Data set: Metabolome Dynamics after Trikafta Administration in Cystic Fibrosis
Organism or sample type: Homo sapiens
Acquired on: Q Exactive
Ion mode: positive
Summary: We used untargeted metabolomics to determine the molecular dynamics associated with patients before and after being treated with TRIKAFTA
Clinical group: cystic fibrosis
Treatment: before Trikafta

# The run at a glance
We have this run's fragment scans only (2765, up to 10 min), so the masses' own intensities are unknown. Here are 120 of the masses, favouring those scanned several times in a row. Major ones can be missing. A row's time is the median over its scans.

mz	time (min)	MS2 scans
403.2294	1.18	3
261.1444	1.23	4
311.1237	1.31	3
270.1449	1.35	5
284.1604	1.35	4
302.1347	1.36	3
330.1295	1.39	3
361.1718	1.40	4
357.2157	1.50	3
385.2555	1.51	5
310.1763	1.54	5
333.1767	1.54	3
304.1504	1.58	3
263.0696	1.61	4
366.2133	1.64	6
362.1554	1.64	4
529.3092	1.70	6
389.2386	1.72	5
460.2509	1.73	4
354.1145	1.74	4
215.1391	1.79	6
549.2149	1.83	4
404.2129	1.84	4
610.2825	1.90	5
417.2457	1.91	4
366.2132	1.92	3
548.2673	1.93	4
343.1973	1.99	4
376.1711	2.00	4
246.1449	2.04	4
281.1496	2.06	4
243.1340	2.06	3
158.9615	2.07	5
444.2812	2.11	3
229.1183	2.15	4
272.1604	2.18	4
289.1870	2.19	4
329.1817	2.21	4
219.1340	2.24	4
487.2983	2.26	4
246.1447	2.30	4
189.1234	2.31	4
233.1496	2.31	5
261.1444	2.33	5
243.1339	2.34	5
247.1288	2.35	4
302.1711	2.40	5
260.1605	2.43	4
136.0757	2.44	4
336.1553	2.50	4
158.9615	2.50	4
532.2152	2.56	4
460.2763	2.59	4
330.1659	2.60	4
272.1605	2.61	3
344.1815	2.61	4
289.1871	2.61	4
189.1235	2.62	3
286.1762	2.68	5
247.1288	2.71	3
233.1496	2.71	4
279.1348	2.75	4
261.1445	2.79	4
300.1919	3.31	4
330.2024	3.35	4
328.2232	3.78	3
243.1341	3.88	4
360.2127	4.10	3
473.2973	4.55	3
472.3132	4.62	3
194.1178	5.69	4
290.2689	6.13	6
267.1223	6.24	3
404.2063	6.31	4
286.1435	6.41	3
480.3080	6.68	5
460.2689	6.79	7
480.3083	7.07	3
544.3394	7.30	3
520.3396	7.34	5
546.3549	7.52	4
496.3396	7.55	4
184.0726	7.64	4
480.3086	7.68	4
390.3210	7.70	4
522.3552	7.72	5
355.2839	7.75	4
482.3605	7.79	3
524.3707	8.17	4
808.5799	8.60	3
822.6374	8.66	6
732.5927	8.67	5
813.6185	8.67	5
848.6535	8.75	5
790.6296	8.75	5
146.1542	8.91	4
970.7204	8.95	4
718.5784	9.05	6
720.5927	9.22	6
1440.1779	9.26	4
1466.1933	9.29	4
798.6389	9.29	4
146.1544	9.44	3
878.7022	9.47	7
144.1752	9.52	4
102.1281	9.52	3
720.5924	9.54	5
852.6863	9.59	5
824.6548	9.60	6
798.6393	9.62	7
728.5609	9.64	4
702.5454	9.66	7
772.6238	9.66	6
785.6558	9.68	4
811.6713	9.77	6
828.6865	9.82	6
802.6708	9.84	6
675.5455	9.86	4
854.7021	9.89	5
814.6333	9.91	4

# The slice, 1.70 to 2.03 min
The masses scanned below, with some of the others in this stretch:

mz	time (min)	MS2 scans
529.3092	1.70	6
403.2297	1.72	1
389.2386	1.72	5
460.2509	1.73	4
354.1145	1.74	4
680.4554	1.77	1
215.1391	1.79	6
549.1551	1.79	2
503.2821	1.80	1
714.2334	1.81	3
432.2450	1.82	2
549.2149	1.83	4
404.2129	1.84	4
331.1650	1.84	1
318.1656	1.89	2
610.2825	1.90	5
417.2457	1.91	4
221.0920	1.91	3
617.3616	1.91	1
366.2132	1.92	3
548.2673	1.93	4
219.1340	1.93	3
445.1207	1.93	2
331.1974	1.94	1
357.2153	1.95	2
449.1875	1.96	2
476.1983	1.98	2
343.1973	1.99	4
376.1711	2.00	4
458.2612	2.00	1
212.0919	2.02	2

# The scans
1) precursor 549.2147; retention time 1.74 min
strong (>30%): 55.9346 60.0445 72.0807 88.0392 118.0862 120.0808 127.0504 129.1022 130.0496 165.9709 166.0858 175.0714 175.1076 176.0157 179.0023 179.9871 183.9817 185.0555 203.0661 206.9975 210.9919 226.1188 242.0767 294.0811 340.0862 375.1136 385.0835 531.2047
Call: Likely formula C20H32N6O12 ([M+H]+, ion C20H33N6O12+). Estimated probability 0.98.
Candidates for C20H32N6O12 [M+H]+, with the chance of each: CC(C)C(NC(=O)CNC(=O)C(CC(=O)O)NC(=O)CNC(=O)C(CO)NC(=O)C(N)CC(=O)O)C(=O)O (in silico) (6%) | CC(C)C(NC(=O)CNC(=O)C(CC(=O)O)NC(=O)CNC(=O)C(CC(=O)O)NC(=O)C(N)CO)C(=O)O (in silico) (4%) | something else (90%)
Annotated peaks: 531.2047: C20H31N6O11+ | 385.0835: C10H17N4O12+ | 375.1136: C13H19N4O9+ | 294.0811: C10H16NO9+ | 242.0767: C9H12N3O5+ | 226.1188: C10H16N3O3+ | 203.0661: C7H11N2O5+ | 185.0555: C7H9N2O4+ | 175.1076: C7H15N2O3+ | 175.0714: C6H11N2O4+ | 166.0858: C9H12NO2+ | 130.0496: C5H8NO3+ | 129.1022: C6H13N2O+ | 127.0504: C5H7N2O2+ | 120.0808: C8H10N+ | 118.0862: C5H12NO2+ | 88.0392: C3H6NO2+ | 72.0807: C4H10N+ | 60.0445: C2H6NO+

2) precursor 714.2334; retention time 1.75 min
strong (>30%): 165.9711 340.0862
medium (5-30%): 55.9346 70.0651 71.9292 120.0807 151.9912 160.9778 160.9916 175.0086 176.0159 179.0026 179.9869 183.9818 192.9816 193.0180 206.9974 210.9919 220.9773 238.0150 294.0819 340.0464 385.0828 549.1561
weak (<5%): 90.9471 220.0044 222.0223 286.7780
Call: By mass alone: 120.0807 C8H10N+, 70.0651 C4H8N+. No confident formula. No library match.

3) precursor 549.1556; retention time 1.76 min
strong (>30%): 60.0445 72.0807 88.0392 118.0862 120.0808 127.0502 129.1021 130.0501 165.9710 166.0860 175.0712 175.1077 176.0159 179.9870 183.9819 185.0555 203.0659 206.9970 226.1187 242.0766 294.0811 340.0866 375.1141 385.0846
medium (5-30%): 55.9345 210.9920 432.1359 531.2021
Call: By mass alone: 130.0501 C5H8NO3+, 129.1021 C6H13N2O+, 127.0502 C5H7N2O2+, 120.0808 C8H10N+, 118.0862 C5H12NO2+, 88.0392 C3H6NO2+, 72.0807 C4H10N+, 60.0445 C2H6NO+. No confident formula. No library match.

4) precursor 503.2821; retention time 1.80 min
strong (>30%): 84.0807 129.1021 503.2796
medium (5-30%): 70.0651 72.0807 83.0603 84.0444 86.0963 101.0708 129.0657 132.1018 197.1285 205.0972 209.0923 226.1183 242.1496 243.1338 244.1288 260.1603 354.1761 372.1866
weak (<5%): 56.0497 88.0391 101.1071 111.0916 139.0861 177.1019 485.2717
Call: Likely formula C21H38N6O8 ([M+H]+, ion C21H39N6O8+). Estimated probability 0.99.
Candidates for C21H38N6O8 [M+H]+, with the chance of each: CC(C)CC(NC(=O)C(CCC(N)=O)NC(=O)C(CCCCN)NC(=O)C(N)CC(=O)O)C(=O)O (in silico) (12%) | something else (88%)
Annotated peaks: 503.2796: precursor | 485.2717: C21H37N6O7+ | 372.1866: C15H26N5O6+ | 354.1761: C15H24N5O5+ | 260.1603: C11H22N3O4+ | 244.1288: C10H18N3O4+ | 243.1338: C11H19N2O4+ | 242.1496: C11H20N3O3+ | 226.1183: C10H16N3O3+ | 209.0923: C10H13N2O3+ | 205.0972: C11H13N2O2+ | 197.1285: C10H17N2O2+ | 139.0861: C7H11N2O+ | 132.1018: C6H14NO2+ | 129.1021: C6H13N2O+ | 129.0657: C5H9N2O2+ | 101.0708: C4H9N2O+ | 88.0391: C3H6NO2+ | 86.0963: C5H12N+ | 84.0807: C5H10N+ | 84.0444: C4H6NO+ | 83.0603: C4H7N2+ | 72.0807: C4H10N+ | 70.0651: C4H8N+ | 56.0497: C3H6N+

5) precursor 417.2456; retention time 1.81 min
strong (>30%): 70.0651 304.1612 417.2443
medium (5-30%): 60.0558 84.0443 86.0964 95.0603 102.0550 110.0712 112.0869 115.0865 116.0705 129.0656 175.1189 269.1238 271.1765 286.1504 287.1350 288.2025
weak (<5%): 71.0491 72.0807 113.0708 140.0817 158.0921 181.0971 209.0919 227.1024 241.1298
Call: Tentatively Glu-Arg-Leu, CC(C)CC(NC(=O)C(CCCN=C(N)N)NC(=O)C(N)CCC(=O)O)C(=O)O or a related isomer (C17H32N6O6, [M+H]+). Estimated probability 0.51.
Annotated peaks: 417.2443: precursor | 304.1612: C11H22N5O5+ | 288.2025: C12H26N5O3+ | 287.1350: C11H19N4O5+ | 286.1504: C11H20N5O4+ | 271.1765: C12H23N4O3+ | 269.1238: C11H17N4O4+ | 241.1298: C10H17N4O3+ | 227.1024: C10H15N2O4+ | 209.0919: C10H13N2O3+ | 181.0971: C9H13N2O2+ | 175.1189: C6H15N4O2+ | 158.0921: C6H12N3O2+ | 140.0817: C6H10N3O+ | 129.0656: C5H9N2O2+ | 116.0705: C5H10NO2+ | 115.0865: C5H11N2O+ | 113.0708: C5H9N2O+ | 112.0869: C5H10N3+ | 110.0712: C5H8N3+ | 102.0550: C4H8NO2+ | 95.0603: C5H7N2+ | 86.0964: C5H12N+ | 84.0443: C4H6NO+ | 72.0807: C4H10N+ | 71.0491: C4H7O+ | 70.0651: C4H8N+

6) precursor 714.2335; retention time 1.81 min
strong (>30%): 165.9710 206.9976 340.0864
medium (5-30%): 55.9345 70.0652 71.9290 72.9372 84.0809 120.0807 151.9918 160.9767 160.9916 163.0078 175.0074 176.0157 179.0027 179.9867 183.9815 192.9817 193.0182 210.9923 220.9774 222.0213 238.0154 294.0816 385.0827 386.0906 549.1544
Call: By mass alone: 120.0807 C8H10N+, 84.0809 C5H10N+, 70.0652 C4H8N+. No confident formula. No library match.

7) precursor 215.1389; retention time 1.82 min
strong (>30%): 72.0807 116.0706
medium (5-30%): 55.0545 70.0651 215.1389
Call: The ion is C10H19N2O3+. Estimated probability 1.00. Class: Carboxylic acids and derivatives. May be an in-source fragment.
Annotated peaks: 215.1389: precursor | 116.0706: C5H10NO2+ | 72.0807: C4H10N+ | 70.0651: C4H8N+ | 55.0545: C4H7+

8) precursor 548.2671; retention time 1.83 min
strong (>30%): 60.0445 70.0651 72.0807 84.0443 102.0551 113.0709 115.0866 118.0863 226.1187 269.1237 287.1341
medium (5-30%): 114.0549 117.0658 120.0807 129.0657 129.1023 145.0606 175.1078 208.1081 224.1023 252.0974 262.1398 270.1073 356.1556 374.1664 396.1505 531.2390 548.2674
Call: Likely formula C21H37N7O10 ([M+H]+, ion C21H38N7O10+). Estimated probability 0.99.
Candidates for C21H37N7O10 [M+H]+, with the chance of each: CC(C)C(NC(=O)CNC(=O)C(CO)NC(=O)C(CCCNC(N)=O)NC(=O)C(N)CCC(=O)O)C(=O)O (in silico) (12%) | something else (88%)
Annotated peaks: 548.2674: precursor | 531.2390: C21H35N6O10+ | 374.1664: C14H24N5O7+ | 252.0974: C11H14N3O4+ | 226.1187: C10H16N3O3+ | 224.1023: C10H14N3O3+ | 208.1081: C10H14N3O2+ | 175.1078: C7H15N2O3+ | 145.0606: C5H9N2O3+ | 129.1023: C6H13N2O+ | 129.0657: C5H9N2O2+ | 120.0807: C8H10N+ | 118.0863: C5H12NO2+ | 117.0658: C4H9N2O2+ | 115.0866: C5H11N2O+ | 114.0549: C5H8NO2+ | 113.0709: C5H9N2O+ | 102.0551: C4H8NO2+ | 84.0443: C4H6NO+ | 72.0807: C4H10N+ | 70.0651: C4H8N+ | 60.0445: C2H6NO+

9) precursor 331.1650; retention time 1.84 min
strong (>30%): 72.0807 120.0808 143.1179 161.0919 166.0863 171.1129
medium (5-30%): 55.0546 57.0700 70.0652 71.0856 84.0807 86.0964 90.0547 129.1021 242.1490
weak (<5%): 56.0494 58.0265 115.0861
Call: The ion is C18H23N2O4+. Estimated probability 0.99.
Candidates for C9H11NO2 [2M+H]+, with the chance of each: Phenylalanine, NC(Cc1ccccc1)C(=O)O (23%) | something else (77%)
Annotated peaks: 171.1129: C8H15N2O2+ | 166.0863: C9H12NO2+ | 161.0919: C6H13N2O3+ | 143.1179: C7H15N2O+ | 129.1021: C6H13N2O+ | 120.0808: C8H10N+ | 90.0547: C3H8NO2+ | 86.0964: C5H12N+ | 84.0807: C5H10N+ | 72.0807: C4H10N+ | 71.0856: C5H11+ | 70.0652: C4H8N+ | 57.0700: C4H9+ | 55.0546: C4H7+

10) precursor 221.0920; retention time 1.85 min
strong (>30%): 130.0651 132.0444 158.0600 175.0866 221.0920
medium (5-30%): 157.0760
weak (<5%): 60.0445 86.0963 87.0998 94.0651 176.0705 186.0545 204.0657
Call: [M+H]+ of C11H12N2O3; best candidate, uncertain: Oxindolylalanine, NC(CC1C(=O)Nc2ccccc21)C(=O)O. Estimated probability 0.64.
Candidates for C11H12N2O3 [M+H]+, with the chance of each: Oxindolylalanine, NC(CC1C(=O)Nc2ccccc21)C(=O)O (64%) | O=C(O)C1CC2c3ccccc3NOC2N1 (4%) | 2-(3-amino-2-oxo-3,4-dihydro-1H-quinolin-4-yl)acetic acid, NC1C(=O)Nc2ccccc2C1CC(=O)O (4%) | O=C(O)C1CC2(O)c3ccccc3NC2N1 (3%) | something else (25%)
Annotated peaks: 221.0920: precursor | 204.0657: C11H10NO3+ | 175.0866: C10H11N2O+ | 158.0600: C10H8NO+ | 157.0760: C10H9N2+ | 132.0444: C8H6NO+ | 130.0651: C9H8N+

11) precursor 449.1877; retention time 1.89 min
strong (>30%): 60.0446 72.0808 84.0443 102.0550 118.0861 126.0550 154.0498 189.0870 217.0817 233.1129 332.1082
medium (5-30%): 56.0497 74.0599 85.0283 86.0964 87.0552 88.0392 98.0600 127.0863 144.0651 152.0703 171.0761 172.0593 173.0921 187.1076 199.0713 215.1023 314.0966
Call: Likely formula C17H28N4O10 ([M+H]+, ion C17H29N4O10+). Estimated probability 1.00.
Candidates for C17H28N4O10 [M+H]+, with the chance of each: CC(C)C(NC(=O)C(CC(=O)O)NC(=O)C(CCC(=O)O)NC(=O)C(N)CO)C(=O)O (in silico) (14%) | something else (86%)
Annotated peaks: 332.1082: C12H18N3O8+ | 233.1129: C9H17N2O5+ | 217.0817: C8H13N2O5+ | 215.1023: C9H15N2O4+ | 199.0713: C8H11N2O4+ | 189.0870: C7H13N2O4+ | 187.1076: C8H15N2O3+ | 173.0921: C7H13N2O3+ | 171.0761: C7H11N2O3+ | 154.0498: C7H8NO3+ | 152.0703: C8H10NO2+ | 144.0651: C6H10NO3+ | 127.0863: C6H11N2O+ | 126.0550: C6H8NO2+ | 118.0861: C5H12NO2+ | 102.0550: C4H8NO2+ | 98.0600: C5H8NO+ | 88.0392: C3H6NO2+ | 87.0552: C3H7N2O+ | 86.0964: C5H12N+ | 85.0283: C4H5O2+ | 84.0443: C4H6NO+ | 74.0599: C3H8NO+ | 72.0808: C4H10N+ | 60.0446: C2H6NO+ | 56.0497: C3H6N+

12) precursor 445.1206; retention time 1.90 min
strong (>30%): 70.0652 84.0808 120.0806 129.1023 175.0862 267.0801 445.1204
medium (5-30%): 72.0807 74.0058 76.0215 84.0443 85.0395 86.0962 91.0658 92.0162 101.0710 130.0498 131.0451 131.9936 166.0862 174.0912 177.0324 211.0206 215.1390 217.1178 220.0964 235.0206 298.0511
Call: By mass alone: 130.0498 C5H8NO3+, 129.1023 C6H13N2O+, 120.0806 C8H10N+, 101.0710 C4H9N2O+, 86.0962 C5H12N+, 85.0395 C3H5N2O+, 84.0808 C5H10N+, 84.0443 C4H6NO+, 72.0807 C4H10N+, 70.0652 C4H8N+. No confident formula. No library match.

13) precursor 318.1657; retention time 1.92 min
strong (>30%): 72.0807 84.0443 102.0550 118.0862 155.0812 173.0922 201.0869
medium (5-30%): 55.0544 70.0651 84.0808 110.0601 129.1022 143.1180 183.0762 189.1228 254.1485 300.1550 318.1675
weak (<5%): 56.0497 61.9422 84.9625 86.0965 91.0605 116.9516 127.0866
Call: Tentatively Glu-Ala-Val, CC(NC(=O)C(N)CCC(=O)O)C(=O)NC(C(=O)O)C(C)C or a related isomer (C13H23N3O6, [M+H]+). Estimated probability 0.54.
Annotated peaks: 318.1675: precursor | 300.1550: C13H22N3O5+ | 201.0869: C8H13N2O4+ | 189.1228: C8H17N2O3+ | 183.0762: C8H11N2O3+ | 173.0922: C7H13N2O3+ | 155.0812: C7H11N2O2+ | 143.1180: C7H15N2O+ | 129.1022: C6H13N2O+ | 118.0862: C5H12NO2+ | 110.0601: C6H8NO+ | 102.0550: C4H8NO2+ | 84.0808: C5H10N+ | 84.0443: C4H6NO+ | 72.0807: C4H10N+ | 70.0651: C4H8N+ | 56.0497: C3H6N+ | 55.0544: C4H7+

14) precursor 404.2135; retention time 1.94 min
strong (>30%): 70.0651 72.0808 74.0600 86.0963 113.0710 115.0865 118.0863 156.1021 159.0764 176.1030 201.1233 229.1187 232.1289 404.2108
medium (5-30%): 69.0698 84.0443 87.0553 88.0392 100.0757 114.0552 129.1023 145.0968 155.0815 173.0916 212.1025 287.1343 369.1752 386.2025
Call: Tentatively CC(C)C(NC(=O)C(N)CCC(=O)O)C(=O)NC(CCCNC(N)=O)C(=O)O or a related isomer (C16H29N5O7, [M+H]+). Estimated probability 0.51.
Candidates for C16H29N5O7 [M+H]+, with the chance of each: CC(C)C(NC(=O)C(N)CCC(=O)O)C(=O)NC(CCCNC(N)=O)C(=O)O (19%) | something else (81%)
Annotated peaks: 404.2108: precursor | 386.2025: C16H28N5O6+ | 369.1752: C16H25N4O6+ | 287.1343: C11H19N4O5+ | 232.1289: C9H18N3O4+ | 229.1187: C10H17N2O4+ | 212.1025: C9H14N3O3+ | 201.1233: C9H17N2O3+ | 176.1030: C6H14N3O3+ | 173.0916: C7H13N2O3+ | 159.0764: C6H11N2O3+ | 156.1021: C8H14NO2+ | 155.0815: C7H11N2O2+ | 145.0968: C6H13N2O2+ | 129.1023: C6H13N2O+ | 118.0863: C5H12NO2+ | 115.0865: C5H11N2O+ | 114.0552: C5H8NO2+ | 113.0710: C5H9N2O+ | 100.0757: C5H10NO+ | 88.0392: C3H6NO2+ | 87.0553: C3H7N2O+ | 86.0963: C5H12N+ | 84.0443: C4H6NO+ | 74.0600: C3H8NO+ | 72.0808: C4H10N+ | 70.0651: C4H8N+ | 69.0698: C5H9+

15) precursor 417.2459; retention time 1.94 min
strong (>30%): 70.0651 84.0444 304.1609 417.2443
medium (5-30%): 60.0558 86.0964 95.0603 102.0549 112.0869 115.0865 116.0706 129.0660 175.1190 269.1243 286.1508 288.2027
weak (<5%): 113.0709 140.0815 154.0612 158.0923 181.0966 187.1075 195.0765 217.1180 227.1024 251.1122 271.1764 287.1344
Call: Tentatively Glu-Arg-Leu, CC(C)CC(NC(=O)C(CCCN=C(N)N)NC(=O)C(N)CCC(=O)O)C(=O)O or a related isomer (C17H32N6O6, [M+H]+). Estimated probability 0.51. Class: Polypeptides.
Annotated peaks: 417.2443: precursor | 304.1609: C11H22N5O5+ | 288.2027: C12H26N5O3+ | 287.1344: C11H19N4O5+ | 286.1508: C11H20N5O4+ | 271.1764: C12H23N4O3+ | 269.1243: C11H17N4O4+ | 227.1024: C10H15N2O4+ | 217.1180: C9H17N2O4+ | 195.0765: C9H11N2O3+ | 187.1075: C8H15N2O3+ | 181.0966: C9H13N2O2+ | 175.1190: C6H15N4O2+ | 158.0923: C6H12N3O2+ | 154.0612: C6H8N3O2+ | 140.0815: C6H10N3O+ | 129.0660: C5H9N2O2+ | 116.0706: C5H10NO2+ | 115.0865: C5H11N2O+ | 113.0709: C5H9N2O+ | 112.0869: C5H10N3+ | 102.0549: C4H8NO2+ | 95.0603: C5H7N2+ | 86.0964: C5H12N+ | 84.0444: C4H6NO+ | 70.0651: C4H8N+

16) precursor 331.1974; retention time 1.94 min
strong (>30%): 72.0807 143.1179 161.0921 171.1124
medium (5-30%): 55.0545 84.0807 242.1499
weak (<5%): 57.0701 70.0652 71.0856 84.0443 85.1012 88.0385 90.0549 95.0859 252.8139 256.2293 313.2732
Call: Likely formula C14H26N4O5 ([M+H]+, ion C14H27N4O5+). Estimated probability 0.99.
Candidates for C14H26N4O5 [M+H]+, with the chance of each: CC(N)C(=O)NC(C(=O)NC(C)C(=O)NC(C)C(=O)O)C(C)C (in silico) (20%) | CC(NC(=O)C(C)NC(=O)C(C)NC(=O)C(N)C(C)C)C(=O)O (in silico) (3%) | something else (77%)
Annotated peaks: 242.1499: C11H20N3O3+ | 171.1124: C8H15N2O2+ | 161.0921: C6H13N2O3+ | 143.1179: C7H15N2O+ | 90.0549: C3H8NO2+ | 84.0807: C5H10N+ | 72.0807: C4H10N+ | 71.0856: C5H11+ | 70.0652: C4H8N+ | 55.0545: C4H7+

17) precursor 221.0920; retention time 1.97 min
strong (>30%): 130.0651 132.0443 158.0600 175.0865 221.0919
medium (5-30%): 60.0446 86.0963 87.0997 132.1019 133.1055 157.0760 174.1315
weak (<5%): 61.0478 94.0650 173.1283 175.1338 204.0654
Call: [M+H]+ of C11H12N2O3; best candidate, uncertain: Oxindolylalanine, NC(CC1C(=O)Nc2ccccc21)C(=O)O. Estimated probability 0.62.
Candidates for C11H12N2O3 [M+H]+, with the chance of each: Oxindolylalanine, NC(CC1C(=O)Nc2ccccc21)C(=O)O (62%) | O=C(O)C1CC2c3ccccc3NOC2N1 (4%) | 2-(3-amino-2-oxo-3,4-dihydro-1H-quinolin-4-yl)acetic acid, NC1C(=O)Nc2ccccc2C1CC(=O)O (4%) | O=C(O)C1CC2(O)c3ccccc3NC2N1 (3%) | something else (27%)
Annotated peaks: 221.0919: precursor | 204.0654: C11H10NO3+ | 175.0865: C10H11N2O+ | 158.0600: C10H8NO+ | 157.0760: C10H9N2+ | 132.0443: C8H6NO+ | 130.0651: C9H8N+ | 60.0446: C2H6NO+

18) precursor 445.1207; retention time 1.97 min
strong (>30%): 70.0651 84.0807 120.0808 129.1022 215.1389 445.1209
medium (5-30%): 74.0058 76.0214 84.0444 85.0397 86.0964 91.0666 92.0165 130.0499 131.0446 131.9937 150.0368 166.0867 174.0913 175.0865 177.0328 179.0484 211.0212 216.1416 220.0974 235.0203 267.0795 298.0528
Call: By mass alone: 166.0867 C9H12NO2+, 130.0499 C5H8NO3+, 129.1022 C6H13N2O+, 120.0808 C8H10N+, 86.0964 C5H12N+, 85.0397 C3H5N2O+, 84.0807 C5H10N+, 84.0444 C4H6NO+, 70.0651 C4H8N+. No confident formula. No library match.

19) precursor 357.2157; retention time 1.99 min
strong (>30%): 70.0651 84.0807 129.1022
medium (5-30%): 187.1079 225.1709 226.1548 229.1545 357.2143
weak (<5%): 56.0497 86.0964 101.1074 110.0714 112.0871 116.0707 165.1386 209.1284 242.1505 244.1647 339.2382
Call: Likely formula C16H28N4O5 ([M+H]+, ion C16H29N4O5+). Estimated probability 0.71.
Annotated peaks: 357.2143: precursor | 229.1545: C11H21N2O3+ | 226.1548: C11H20N3O2+ | 225.1709: C11H21N4O+ | 187.1079: C8H15N2O3+ | 129.1022: C6H13N2O+ | 112.0871: C5H10N3+ | 101.1074: C5H13N2+ | 84.0807: C5H10N+ | 70.0651: C4H8N+

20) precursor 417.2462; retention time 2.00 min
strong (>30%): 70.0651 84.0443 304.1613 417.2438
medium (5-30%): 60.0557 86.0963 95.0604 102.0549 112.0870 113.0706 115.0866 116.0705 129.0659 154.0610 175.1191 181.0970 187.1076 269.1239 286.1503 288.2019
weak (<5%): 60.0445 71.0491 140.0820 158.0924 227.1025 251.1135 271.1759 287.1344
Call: Tentatively Glu-Arg-Leu, CC(C)CC(NC(=O)C(CCCN=C(N)N)NC(=O)C(N)CCC(=O)O)C(=O)O or a related isomer (C17H32N6O6, [M+H]+). Estimated probability 0.50.
Annotated peaks: 417.2438: precursor | 304.1613: C11H22N5O5+ | 288.2019: C12H26N5O3+ | 287.1344: C11H19N4O5+ | 286.1503: C11H20N5O4+ | 271.1759: C12H23N4O3+ | 269.1239: C11H17N4O4+ | 227.1025: C10H15N2O4+ | 187.1076: C8H15N2O3+ | 181.0970: C9H13N2O2+ | 175.1191: C6H15N4O2+ | 158.0924: C6H12N3O2+ | 154.0610: C6H8N3O2+ | 140.0820: C6H10N3O+ | 129.0659: C5H9N2O2+ | 116.0705: C5H10NO2+ | 115.0866: C5H11N2O+ | 113.0706: C5H9N2O+ | 112.0870: C5H10N3+ | 102.0549: C4H8NO2+ | 95.0604: C5H7N2+ | 86.0963: C5H12N+ | 84.0443: C4H6NO+ | 71.0491: C4H7O+ | 70.0651: C4H8N+ | 60.0445: C2H6NO+

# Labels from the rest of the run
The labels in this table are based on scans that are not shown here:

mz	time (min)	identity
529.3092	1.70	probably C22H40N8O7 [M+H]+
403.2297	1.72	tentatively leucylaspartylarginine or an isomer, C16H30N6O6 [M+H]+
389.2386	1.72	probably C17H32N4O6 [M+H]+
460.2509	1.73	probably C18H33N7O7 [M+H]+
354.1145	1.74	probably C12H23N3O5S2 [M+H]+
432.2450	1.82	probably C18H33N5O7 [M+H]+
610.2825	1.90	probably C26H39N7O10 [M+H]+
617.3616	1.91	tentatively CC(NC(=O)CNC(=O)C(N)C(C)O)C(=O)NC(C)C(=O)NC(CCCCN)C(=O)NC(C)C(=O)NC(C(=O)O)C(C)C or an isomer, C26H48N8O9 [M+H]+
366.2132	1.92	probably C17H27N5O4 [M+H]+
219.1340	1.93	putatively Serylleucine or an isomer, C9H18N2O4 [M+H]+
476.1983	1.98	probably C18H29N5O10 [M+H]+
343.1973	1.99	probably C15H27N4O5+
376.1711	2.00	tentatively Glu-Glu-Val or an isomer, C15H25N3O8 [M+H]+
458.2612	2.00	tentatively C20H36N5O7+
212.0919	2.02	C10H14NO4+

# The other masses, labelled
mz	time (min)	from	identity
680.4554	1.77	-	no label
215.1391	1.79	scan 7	C10H19N2O3+
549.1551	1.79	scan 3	no label
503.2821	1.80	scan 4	probably C21H38N6O8 [M+H]+
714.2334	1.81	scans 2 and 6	no label
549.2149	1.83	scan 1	probably C20H32N6O12 [M+H]+
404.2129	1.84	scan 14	tentatively CC(C)C(NC(=O)C(N)CCC(=O)O)C(=O)NC(CCCNC(N)=O)C(=O)O or an isomer, C16H29N5O7 [M+H]+
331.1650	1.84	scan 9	C18H23N2O4+
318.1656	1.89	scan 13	tentatively Glu-Ala-Val or an isomer, C13H23N3O6 [M+H]+
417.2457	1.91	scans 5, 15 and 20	tentatively Glu-Arg-Leu or an isomer, C17H32N6O6 [M+H]+
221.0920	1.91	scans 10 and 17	tentatively Oxindolylalanine, C11H12N2O3 [M+H]+
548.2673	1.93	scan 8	probably C21H37N7O10 [M+H]+
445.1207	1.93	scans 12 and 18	no label
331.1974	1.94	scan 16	probably C14H26N4O5 [M+H]+
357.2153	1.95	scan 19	probably C16H28N4O5 [M+H]+
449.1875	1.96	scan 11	probably C17H28N4O10 [M+H]+